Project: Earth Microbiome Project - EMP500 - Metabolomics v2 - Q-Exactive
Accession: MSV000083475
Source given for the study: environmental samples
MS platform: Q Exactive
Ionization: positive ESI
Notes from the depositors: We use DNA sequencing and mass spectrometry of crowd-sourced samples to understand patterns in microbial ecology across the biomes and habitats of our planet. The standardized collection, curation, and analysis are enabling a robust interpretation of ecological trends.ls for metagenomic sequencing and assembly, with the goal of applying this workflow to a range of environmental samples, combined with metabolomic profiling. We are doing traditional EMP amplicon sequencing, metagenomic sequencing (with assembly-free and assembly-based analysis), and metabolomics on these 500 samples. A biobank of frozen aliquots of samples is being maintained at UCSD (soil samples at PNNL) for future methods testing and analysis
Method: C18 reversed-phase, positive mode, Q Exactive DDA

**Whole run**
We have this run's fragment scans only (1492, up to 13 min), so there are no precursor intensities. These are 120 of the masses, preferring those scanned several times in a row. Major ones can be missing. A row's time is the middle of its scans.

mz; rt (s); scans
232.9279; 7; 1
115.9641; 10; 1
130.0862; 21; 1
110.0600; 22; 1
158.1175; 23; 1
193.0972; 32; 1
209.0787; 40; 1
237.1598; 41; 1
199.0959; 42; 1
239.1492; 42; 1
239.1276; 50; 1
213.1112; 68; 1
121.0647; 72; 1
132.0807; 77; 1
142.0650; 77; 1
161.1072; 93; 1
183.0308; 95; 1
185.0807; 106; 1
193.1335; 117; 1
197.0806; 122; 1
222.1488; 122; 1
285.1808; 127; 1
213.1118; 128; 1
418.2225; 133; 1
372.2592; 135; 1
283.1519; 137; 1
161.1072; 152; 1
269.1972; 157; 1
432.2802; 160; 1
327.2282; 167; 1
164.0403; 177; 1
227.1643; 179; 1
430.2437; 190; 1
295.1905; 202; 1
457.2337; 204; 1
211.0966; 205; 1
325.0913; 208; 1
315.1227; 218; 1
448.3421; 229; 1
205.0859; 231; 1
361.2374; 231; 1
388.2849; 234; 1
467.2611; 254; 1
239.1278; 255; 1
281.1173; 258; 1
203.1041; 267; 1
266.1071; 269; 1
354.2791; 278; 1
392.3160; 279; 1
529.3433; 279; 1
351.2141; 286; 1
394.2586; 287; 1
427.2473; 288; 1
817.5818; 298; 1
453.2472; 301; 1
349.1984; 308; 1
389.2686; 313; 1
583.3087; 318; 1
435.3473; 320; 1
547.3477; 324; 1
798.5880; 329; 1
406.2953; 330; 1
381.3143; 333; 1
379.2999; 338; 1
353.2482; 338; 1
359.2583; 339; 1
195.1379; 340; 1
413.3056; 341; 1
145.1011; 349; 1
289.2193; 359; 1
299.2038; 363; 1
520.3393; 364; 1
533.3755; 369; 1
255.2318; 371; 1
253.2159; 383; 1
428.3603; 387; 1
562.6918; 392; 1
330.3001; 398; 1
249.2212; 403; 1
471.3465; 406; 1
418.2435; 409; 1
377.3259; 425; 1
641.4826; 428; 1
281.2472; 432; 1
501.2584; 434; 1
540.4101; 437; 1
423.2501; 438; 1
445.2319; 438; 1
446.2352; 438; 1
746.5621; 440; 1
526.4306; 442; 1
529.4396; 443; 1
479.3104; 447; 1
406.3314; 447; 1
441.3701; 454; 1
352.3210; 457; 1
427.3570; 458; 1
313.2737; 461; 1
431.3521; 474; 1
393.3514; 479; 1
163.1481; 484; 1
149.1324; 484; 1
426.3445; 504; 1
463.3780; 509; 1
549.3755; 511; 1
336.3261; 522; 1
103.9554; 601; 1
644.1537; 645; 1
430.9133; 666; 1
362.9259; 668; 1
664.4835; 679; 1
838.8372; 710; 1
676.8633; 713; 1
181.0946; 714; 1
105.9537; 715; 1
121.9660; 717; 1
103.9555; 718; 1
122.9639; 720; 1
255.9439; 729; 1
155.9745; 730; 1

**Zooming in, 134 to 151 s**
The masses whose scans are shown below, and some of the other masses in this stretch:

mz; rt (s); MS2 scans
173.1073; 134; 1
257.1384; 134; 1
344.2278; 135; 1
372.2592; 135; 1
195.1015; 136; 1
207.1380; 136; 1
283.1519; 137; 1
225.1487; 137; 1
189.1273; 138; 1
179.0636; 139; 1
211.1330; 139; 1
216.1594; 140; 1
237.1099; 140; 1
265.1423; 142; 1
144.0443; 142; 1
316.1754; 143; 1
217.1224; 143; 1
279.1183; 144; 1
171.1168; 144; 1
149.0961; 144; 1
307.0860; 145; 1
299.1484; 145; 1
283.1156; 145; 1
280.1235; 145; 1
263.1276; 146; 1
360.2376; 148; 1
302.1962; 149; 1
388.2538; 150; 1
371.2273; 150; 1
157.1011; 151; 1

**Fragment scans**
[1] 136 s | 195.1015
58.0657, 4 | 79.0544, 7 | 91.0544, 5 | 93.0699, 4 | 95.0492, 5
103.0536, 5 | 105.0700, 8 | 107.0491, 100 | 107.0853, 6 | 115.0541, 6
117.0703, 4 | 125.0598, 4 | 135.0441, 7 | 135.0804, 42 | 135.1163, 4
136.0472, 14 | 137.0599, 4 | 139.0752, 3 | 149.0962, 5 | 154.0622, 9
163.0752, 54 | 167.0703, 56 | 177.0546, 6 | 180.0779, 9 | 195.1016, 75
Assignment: Composition C11H15O3+; not identified further.
Peak assignments: m/z 79.0544 C6H7+; m/z 91.0544 C7H7+; m/z 93.0699 C7H9+; m/z 95.0492 C6H7O+; m/z 103.0536 C8H7+ loss of C3H8O3; m/z 105.0700 C8H9+ loss of C3H6O3; m/z 107.0491 C7H7O+ loss of C4H8O2; m/z 107.0853 C8H11+ loss of C3H4O3; m/z 115.0541 C9H7+; m/z 125.0598 C7H9O2+ loss of C4H6O; m/z 135.0441 C8H7O2+ loss of C3H8O; m/z 135.0804 C9H11O+ loss of C2H4O2; m/z 137.0599 C8H9O2+ loss of C3H6O; m/z 149.0962 C10H13O+ loss of CH2O2; m/z 163.0752 C10H11O2+ loss of CH4O; m/z 167.0703 C9H11O3+ loss of C2H4; m/z 195.1016 C11H15O3+ (precursor)

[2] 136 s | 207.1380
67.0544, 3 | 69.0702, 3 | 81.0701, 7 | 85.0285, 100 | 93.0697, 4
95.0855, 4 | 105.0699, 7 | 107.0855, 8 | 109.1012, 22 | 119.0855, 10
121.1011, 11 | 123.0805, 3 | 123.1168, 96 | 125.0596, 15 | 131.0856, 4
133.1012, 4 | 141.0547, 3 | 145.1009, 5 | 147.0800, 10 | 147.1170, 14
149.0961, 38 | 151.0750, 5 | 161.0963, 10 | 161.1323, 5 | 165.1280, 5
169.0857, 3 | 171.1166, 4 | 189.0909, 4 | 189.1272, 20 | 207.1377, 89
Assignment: Composition C13H19O2+; not identified further.
Peak assignments: m/z 81.0701 C6H9+; m/z 85.0285 C4H5O2+; m/z 93.0697 C7H9+; m/z 105.0699 C8H9+; m/z 107.0855 C8H11+; m/z 109.1012 C8H13+ loss of C5H6O2; m/z 119.0855 C9H11+ loss of C4H8O2; m/z 123.1168 C9H15+ loss of C4H4O2; m/z 125.0596 C7H9O2+ loss of C6H10; m/z 147.0800 C10H11O+ loss of C3H8O; m/z 149.0961 C10H13O+ loss of C3H6O; m/z 151.0750 C9H11O2+ loss of C4H8; m/z 161.0963 C11H13O+ loss of C2H6O; m/z 161.1323 C12H17+ loss of CH2O2; m/z 165.1280 C11H17O+ loss of C2H2O; m/z 171.1166 C13H15+ loss of 2 H2O; m/z 189.1272 C13H17O+ loss of H2O; m/z 207.1377 C13H19O2+ (precursor)

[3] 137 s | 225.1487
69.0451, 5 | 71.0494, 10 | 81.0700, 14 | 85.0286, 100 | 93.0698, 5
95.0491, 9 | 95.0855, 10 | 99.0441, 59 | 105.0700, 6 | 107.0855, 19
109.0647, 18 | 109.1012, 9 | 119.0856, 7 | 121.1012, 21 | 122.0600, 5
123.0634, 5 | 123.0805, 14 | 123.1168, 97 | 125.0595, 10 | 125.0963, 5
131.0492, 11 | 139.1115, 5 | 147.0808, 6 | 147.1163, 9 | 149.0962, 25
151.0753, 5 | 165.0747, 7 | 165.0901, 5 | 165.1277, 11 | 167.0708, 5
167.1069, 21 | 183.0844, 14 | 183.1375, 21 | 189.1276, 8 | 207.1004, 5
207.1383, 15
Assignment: Composition C13H21O3+; not identified further.
Peak assignments: m/z 71.0494 C4H7O+; m/z 81.0700 C6H9+; m/z 85.0286 C4H5O2+; m/z 93.0698 C7H9+; m/z 95.0491 C6H7O+; m/z 95.0855 C7H11+; m/z 99.0441 C5H7O2+; m/z 105.0700 C8H9+; m/z 107.0855 C8H11+; m/z 109.0647 C7H9O+; m/z 109.1012 C8H13+; m/z 119.0856 C9H11+; m/z 123.0805 C8H11O+; m/z 123.1168 C9H15+; m/z 125.0595 C7H9O2+; m/z 125.0963 C8H13O+; m/z 139.1115 C9H15O+ loss of C4H6O2; m/z 147.0808 C10H11O+; m/z 149.0962 C10H13O+ loss of C3H8O2; m/z 151.0753 C9H11O2+ loss of C4H10O; m/z 165.0901 C10H13O2+ loss of C3H8O; m/z 165.1277 C11H17O+ loss of C2H4O2; m/z 167.0708 C9H11O3+ loss of C4H10; m/z 167.1069 C10H15O2+ loss of C3H6O; m/z 183.1375 C11H19O2+ loss of C2H2O; m/z 189.1276 C13H17O+ loss of 2 H2O; m/z 207.1383 C13H19O2+ loss of H2O

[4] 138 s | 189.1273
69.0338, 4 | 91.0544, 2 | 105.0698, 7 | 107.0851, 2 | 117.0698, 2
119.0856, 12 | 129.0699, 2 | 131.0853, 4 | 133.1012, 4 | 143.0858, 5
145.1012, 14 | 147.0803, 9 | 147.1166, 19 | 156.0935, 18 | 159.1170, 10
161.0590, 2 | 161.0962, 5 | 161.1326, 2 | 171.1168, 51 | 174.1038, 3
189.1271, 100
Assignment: Composition C13H17O+; not identified further.
Peak assignments: m/z 69.0338 C4H5O+; m/z 105.0698 C8H9+ loss of C5H8O; m/z 117.0698 C9H9+ loss of C4H8O; m/z 119.0856 C9H11+ loss of C4H6O; m/z 129.0699 C10H9+ loss of C3H8O; m/z 131.0853 C10H11+ loss of C3H6O; m/z 143.0858 C11H11+ loss of C2H6O; m/z 147.0803 C10H11O+ loss of C3H6; m/z 156.0935 C12H12+•; m/z 159.1170 C12H15+ loss of CH2O; m/z 161.0962 C11H13O+ loss of C2H4; m/z 171.1168 C13H15+ loss of H2O; m/z 189.1271 C13H17O+ (precursor)

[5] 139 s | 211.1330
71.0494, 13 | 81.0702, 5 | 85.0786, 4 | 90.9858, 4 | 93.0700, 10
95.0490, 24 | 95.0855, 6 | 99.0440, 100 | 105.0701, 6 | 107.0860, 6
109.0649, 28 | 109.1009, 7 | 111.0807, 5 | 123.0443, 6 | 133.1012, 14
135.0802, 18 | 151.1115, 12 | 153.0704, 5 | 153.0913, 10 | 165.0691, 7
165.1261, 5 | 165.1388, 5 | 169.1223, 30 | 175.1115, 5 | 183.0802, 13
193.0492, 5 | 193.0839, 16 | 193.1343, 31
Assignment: Composition C12H19O3+; not identified further.
Peak assignments: m/z 71.0494 C4H7O+; m/z 81.0702 C6H9+; m/z 93.0700 C7H9+; m/z 95.0490 C6H7O+; m/z 95.0855 C7H11+; m/z 99.0440 C5H7O2+; m/z 105.0701 C8H9+; m/z 107.0860 C8H11+; m/z 109.0649 C7H9O+; m/z 109.1009 C8H13+; m/z 111.0807 C7H11O+; m/z 123.0443 C7H7O2+ loss of C5H12O; m/z 135.0802 C9H11O+ loss of C3H8O2; m/z 151.1115 C10H15O+ loss of C2H4O2; m/z 153.0913 C9H13O2+ loss of C3H6O; m/z 169.1223 C10H17O2+ loss of C2H2O; m/z 175.1115 C12H15O+ loss of 2 H2O

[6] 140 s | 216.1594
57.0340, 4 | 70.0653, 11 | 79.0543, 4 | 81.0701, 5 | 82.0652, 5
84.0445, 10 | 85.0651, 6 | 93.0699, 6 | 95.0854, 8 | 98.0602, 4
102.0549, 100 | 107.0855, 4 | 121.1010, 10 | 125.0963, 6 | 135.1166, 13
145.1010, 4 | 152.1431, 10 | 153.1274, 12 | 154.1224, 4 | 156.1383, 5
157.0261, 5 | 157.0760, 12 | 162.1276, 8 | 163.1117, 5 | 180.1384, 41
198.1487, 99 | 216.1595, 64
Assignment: Ion C11H22NO3+, likely [M+H]+ of C11H21NO3; structure open.
Peak assignments: m/z 57.0340 C3H5O+; m/z 70.0653 C4H8N+; m/z 81.0701 C6H9+; m/z 82.0652 C5H8N+; m/z 84.0445 C4H6NO+; m/z 85.0651 C5H9O+; m/z 93.0699 C7H9+; m/z 95.0854 C7H11+; m/z 98.0602 C5H8NO+; m/z 102.0549 C4H8NO2+; m/z 107.0855 C8H11+; m/z 125.0963 C8H13O+ loss of C3H9NO2; m/z 135.1166 C10H15+; m/z 152.1431 C10H18N+ loss of CH2O2 + H2O; m/z 153.1274 C10H17O+ loss of CH5NO2; m/z 156.1383 C9H18NO+ loss of C2H4O2; m/z 162.1276 C11H16N+ loss of 3 H2O; m/z 163.1117 C11H15O+ loss of 2 H2O + NH3; m/z 180.1384 C11H18NO+ loss of 2 H2O; m/z 198.1487 C11H20NO2+ loss of H2O; m/z 216.1595 C11H22NO3+ (precursor)

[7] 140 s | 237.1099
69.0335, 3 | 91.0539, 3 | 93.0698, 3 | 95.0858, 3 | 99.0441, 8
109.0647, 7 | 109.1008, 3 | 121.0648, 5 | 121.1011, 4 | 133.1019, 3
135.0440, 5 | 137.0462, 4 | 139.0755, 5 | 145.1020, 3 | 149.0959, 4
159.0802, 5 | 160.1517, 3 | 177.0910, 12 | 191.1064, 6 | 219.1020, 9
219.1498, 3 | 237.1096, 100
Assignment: Composition C11H18NaO4+; not identified further. This ion alone may not settle the call.
Peak assignments: m/z 69.0335 C4H5O+; m/z 91.0539 C7H7+; m/z 93.0698 C7H9+; m/z 95.0858 C7H11+; m/z 99.0441 C5H7O2+; m/z 109.0647 C7H9O+; m/z 109.1008 C8H13+; m/z 121.0648 C8H9O+; m/z 135.0440 C8H7O2+; m/z 139.0755 C8H11O2+ loss of C3H7NaO2; m/z 149.0959 C10H13O+; m/z 159.0802 C11H11O+; m/z 177.0910 C11H13O2+; m/z 237.1096 C11H18NaO4+ (precursor)

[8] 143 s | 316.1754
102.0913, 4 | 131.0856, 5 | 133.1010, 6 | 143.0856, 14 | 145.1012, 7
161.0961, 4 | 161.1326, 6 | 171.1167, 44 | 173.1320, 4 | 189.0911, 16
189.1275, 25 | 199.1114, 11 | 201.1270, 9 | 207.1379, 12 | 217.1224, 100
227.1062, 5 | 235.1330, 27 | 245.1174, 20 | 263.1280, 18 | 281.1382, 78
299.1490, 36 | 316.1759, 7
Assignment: Ion C15H26NO6+, likely [M+NH4]+ of C15H22O6; structure open.
Peak assignments: m/z 131.0856 C10H11+; m/z 143.0856 C11H11+; m/z 161.0961 C11H13O+; m/z 161.1326 C12H17+; m/z 171.1167 C13H15+; m/z 173.1320 C13H17+; m/z 189.0911 C12H13O2+; m/z 189.1275 C13H17O+; m/z 199.1114 C14H15O+; m/z 201.1270 C14H17O+; m/z 207.1379 C13H19O2+; m/z 217.1224 C14H17O2+; m/z 227.1062 C15H15O2+; m/z 235.1330 C14H19O3+; m/z 245.1174 C15H17O3+; m/z 263.1280 C15H19O4+ loss of 2 H2O + NH3; m/z 281.1382 C15H21O5+ loss of H2O + NH3; m/z 299.1490 C15H23O6+ loss of NH3; m/z 316.1759 C15H26NO6+ (precursor)

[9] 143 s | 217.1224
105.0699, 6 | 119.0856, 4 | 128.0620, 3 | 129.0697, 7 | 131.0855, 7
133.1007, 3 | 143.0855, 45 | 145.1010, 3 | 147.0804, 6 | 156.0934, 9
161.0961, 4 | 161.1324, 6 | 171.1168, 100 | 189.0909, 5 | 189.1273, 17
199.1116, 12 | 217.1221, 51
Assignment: Composition C14H17O2+; not identified further.
Peak assignments: m/z 105.0699 C8H9+; m/z 119.0856 C9H11+ loss of C5H6O2; m/z 129.0697 C10H9+ loss of C4H8O2; m/z 131.0855 C10H11+ loss of C4H6O2; m/z 143.0855 C11H11+ loss of C3H6O2; m/z 147.0804 C10H11O+ loss of C4H6O; m/z 161.0961 C11H13O+ loss of C3H4O; m/z 161.1324 C12H17+ loss of C2O2; m/z 171.1168 C13H15+ loss of CH2O2; m/z 189.0909 C12H13O2+ loss of C2H4; m/z 189.1273 C13H17O+ loss of CO; m/z 199.1116 C14H15O+ loss of H2O; m/z 217.1221 C14H17O2+ (precursor)

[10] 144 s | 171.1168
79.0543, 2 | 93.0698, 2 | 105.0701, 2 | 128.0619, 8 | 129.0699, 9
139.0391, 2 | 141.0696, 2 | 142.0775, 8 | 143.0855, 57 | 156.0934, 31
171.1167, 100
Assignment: Composition C13H15+; not identified further.
Peak assignments: m/z 128.0619 C10H8+•; m/z 129.0699 C10H9+ loss of C3H6; m/z 142.0775 C11H10+•; m/z 143.0855 C11H11+ loss of C2H4; m/z 156.0934 C12H12+•; m/z 171.1167 C13H15+ (precursor)

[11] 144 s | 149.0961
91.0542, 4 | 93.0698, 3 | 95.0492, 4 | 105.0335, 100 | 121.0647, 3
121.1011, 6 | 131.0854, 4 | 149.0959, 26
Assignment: Composition C10H13O+; not identified further.
Peak assignments: m/z 105.0335 C7H5O+ loss of C3H8; m/z 149.0959 C10H13O+ (precursor)

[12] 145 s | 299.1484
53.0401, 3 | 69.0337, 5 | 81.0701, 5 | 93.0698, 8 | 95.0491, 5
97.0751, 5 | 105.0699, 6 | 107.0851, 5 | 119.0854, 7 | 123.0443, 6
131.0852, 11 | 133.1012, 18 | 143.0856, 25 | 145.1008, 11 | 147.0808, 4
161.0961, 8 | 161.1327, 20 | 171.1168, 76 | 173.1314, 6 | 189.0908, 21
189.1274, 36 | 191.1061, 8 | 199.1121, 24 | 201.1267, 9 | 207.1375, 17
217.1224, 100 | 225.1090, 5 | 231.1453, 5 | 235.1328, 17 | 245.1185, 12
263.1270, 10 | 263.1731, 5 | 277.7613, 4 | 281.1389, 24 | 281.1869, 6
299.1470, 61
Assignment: Elutes with scan 8, and together they fit one molecule, C15H22O6, as [M+NH4]+ there and [M+H]+ here. That would make the ion C15H23O6+.
Peak assignments: m/z 69.0337 C4H5O+; m/z 93.0698 C7H9+; m/z 95.0491 C6H7O+; m/z 105.0699 C8H9+; m/z 107.0851 C8H11+; m/z 119.0854 C9H11+; m/z 131.0852 C10H11+; m/z 143.0856 C11H11+; m/z 147.0808 C10H11O+; m/z 161.0961 C11H13O+; m/z 161.1327 C12H17+; m/z 171.1168 C13H15+; m/z 189.0908 C12H13O2+; m/z 189.1274 C13H17O+; m/z 191.1061 C12H15O2+; m/z 199.1121 C14H15O+; m/z 207.1375 C13H19O2+ loss of C2H4O4; m/z 217.1224 C14H17O2+; m/z 235.1328 C14H19O3+ loss of CH2O2 + H2O; m/z 263.1270 C15H19O4+ loss of 2 H2O; m/z 281.1389 C15H21O5+ loss of H2O; m/z 299.1470 C15H23O6+ (precursor)

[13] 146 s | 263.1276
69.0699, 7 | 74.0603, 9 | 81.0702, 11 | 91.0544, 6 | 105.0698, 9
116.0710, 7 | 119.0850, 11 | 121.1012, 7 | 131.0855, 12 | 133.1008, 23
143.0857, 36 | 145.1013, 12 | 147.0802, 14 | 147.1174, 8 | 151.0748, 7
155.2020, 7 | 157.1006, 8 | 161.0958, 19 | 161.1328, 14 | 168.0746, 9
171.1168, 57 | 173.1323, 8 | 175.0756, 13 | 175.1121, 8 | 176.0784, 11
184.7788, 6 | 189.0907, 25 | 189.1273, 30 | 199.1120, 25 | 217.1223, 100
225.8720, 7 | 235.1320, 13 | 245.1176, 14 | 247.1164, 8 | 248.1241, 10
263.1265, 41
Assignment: Appears at about the same time as scan 8, and together they fit one molecule, C15H22O6, as [M+NH4]+ there and [M+H-2H2O]+ here. So this ion is probably C15H19O4+.
Peak assignments: m/z 69.0699 C5H9+; m/z 81.0702 C6H9+; m/z 91.0544 C7H7+; m/z 105.0698 C8H9+; m/z 119.0850 C9H11+; m/z 131.0855 C10H11+; m/z 143.0857 C11H11+; m/z 147.0802 C10H11O+; m/z 151.0748 C9H11O2+; m/z 157.1006 C12H13+; m/z 161.0958 C11H13O+; m/z 161.1328 C12H17+; m/z 171.1168 C13H15+ loss of C2H4O4; m/z 173.1323 C13H17+ loss of C2H2O4; m/z 175.0756 C11H11O2+ loss of C4H8O2; m/z 175.1121 C12H15O+ loss of C3H4O3; m/z 189.0907 C12H13O2+ loss of C3H6O2; m/z 189.1273 C13H17O+ loss of C2H2O3; m/z 199.1120 C14H15O+ loss of CH2O2 + H2O; m/z 217.1223 C14H17O2+ loss of CH2O2; m/z 235.1320 C14H19O3+ loss of CO; m/z 245.1176 C15H17O3+ loss of H2O; m/z 263.1265 C15H19O4+ (precursor)

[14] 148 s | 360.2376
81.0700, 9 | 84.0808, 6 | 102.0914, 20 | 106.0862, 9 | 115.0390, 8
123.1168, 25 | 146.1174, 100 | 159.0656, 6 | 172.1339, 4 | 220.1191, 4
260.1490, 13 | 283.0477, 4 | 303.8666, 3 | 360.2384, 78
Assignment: Ion C18H34NO6+, likely [M+H]+ of C18H33NO6; structure open.
Peak assignments: m/z 81.0700 C6H9+; m/z 84.0808 C5H10N+; m/z 102.0914 C5H12NO+; m/z 106.0862 C4H12NO2+; m/z 115.0390 C5H7O3+; m/z 123.1168 C9H15+; m/z 146.1174 C7H16NO2+; m/z 159.0656 C7H11O4+; m/z 172.1339 C9H18NO2+; m/z 260.1490 C12H22NO5+; m/z 360.2384 C18H34NO6+ (precursor)
Possible structures for C18H33NO6 [M+H]+ (probability): 0.04 COC(=O)CCC(=O)OC1CC(C)(C)N(OCC(C)(C)O)C(C)(C)C1; 0.03 CC(C)(O)CON1C(C)(C)CC(OC(=O)CCCC(=O)O)CC1(C)C; 0.03 CC1(C)CC(O)CC(C)(C)N1CCOCCOC(=O)CCCC(=O)O (in silico); 0.90 none of these

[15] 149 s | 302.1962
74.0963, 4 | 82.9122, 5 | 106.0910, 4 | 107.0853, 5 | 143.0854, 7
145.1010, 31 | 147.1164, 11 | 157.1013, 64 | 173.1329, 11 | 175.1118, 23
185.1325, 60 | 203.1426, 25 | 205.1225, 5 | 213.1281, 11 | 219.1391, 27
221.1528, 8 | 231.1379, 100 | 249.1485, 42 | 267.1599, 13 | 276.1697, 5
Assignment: Ion C15H28NO5+, likely [M+NH4]+ of C15H24O5; structure open. Class: Prenol lipids.
Peak assignments: m/z 107.0853 C8H11+; m/z 143.0854 C11H11+; m/z 157.1013 C12H13+; m/z 173.1329 C13H17+; m/z 175.1118 C12H15O+; m/z 185.1325 C14H17+; m/z 203.1426 C14H19O+; m/z 205.1225 C13H17O2+; m/z 213.1281 C15H17O+; m/z 221.1528 C14H21O2+; m/z 231.1379 C15H19O2+; m/z 249.1485 C15H21O3+ loss of 2 H2O + NH3; m/z 267.1599 C15H23O4+ loss of H2O + NH3

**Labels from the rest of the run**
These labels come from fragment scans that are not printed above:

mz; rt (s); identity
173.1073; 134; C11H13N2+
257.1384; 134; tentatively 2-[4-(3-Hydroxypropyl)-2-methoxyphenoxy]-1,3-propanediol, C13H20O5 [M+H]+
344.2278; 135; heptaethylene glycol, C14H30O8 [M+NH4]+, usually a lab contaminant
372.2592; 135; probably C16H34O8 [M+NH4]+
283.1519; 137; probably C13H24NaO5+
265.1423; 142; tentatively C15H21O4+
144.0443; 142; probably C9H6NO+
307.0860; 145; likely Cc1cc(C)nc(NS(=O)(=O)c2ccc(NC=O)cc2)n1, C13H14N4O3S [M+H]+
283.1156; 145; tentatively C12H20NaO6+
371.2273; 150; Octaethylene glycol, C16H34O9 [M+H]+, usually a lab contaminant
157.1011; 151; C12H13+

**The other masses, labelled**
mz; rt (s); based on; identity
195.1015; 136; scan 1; C11H15O3+
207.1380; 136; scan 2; C13H19O2+
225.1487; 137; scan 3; C13H21O3+
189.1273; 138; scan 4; C13H17O+
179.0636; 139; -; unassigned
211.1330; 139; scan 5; C12H19O3+
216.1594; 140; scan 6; probably C11H21NO3 [M+H]+
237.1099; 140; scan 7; probably C11H18NaO4+
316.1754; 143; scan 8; probably C15H22O6 [M+NH4]+
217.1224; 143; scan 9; C14H17O2+
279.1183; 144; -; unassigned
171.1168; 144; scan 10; C13H15+
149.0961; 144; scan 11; C10H13O+
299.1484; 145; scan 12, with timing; probably [M+H]+ of the molecule that gives 316.1754 (C15H22O6)
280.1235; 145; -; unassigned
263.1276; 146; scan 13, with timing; probably [M+H-2H2O]+ of the molecule that gives 316.1754 (C15H22O6)
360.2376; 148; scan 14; probably C18H33NO6 [M+H]+
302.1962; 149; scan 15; probably C15H24O5 [M+NH4]+
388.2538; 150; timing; probably [M+NH4]+ of the molecule that gives 371.2273 (Octaethylene glycol), usually a lab contaminant

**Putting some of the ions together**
- At 143 s, 3 masses probably come from one molecule, C15H22O6: 316.1754 [M+NH4]+, 299.1484 [M+H]+ and 263.1276 [M+H-2H2O]+.
- At 150 s, 2 masses probably come from one molecule, Octaethylene glycol (C16H34O9), usually a lab contaminant: 371.2273 [M+H]+ and 388.2538 [M+NH4]+.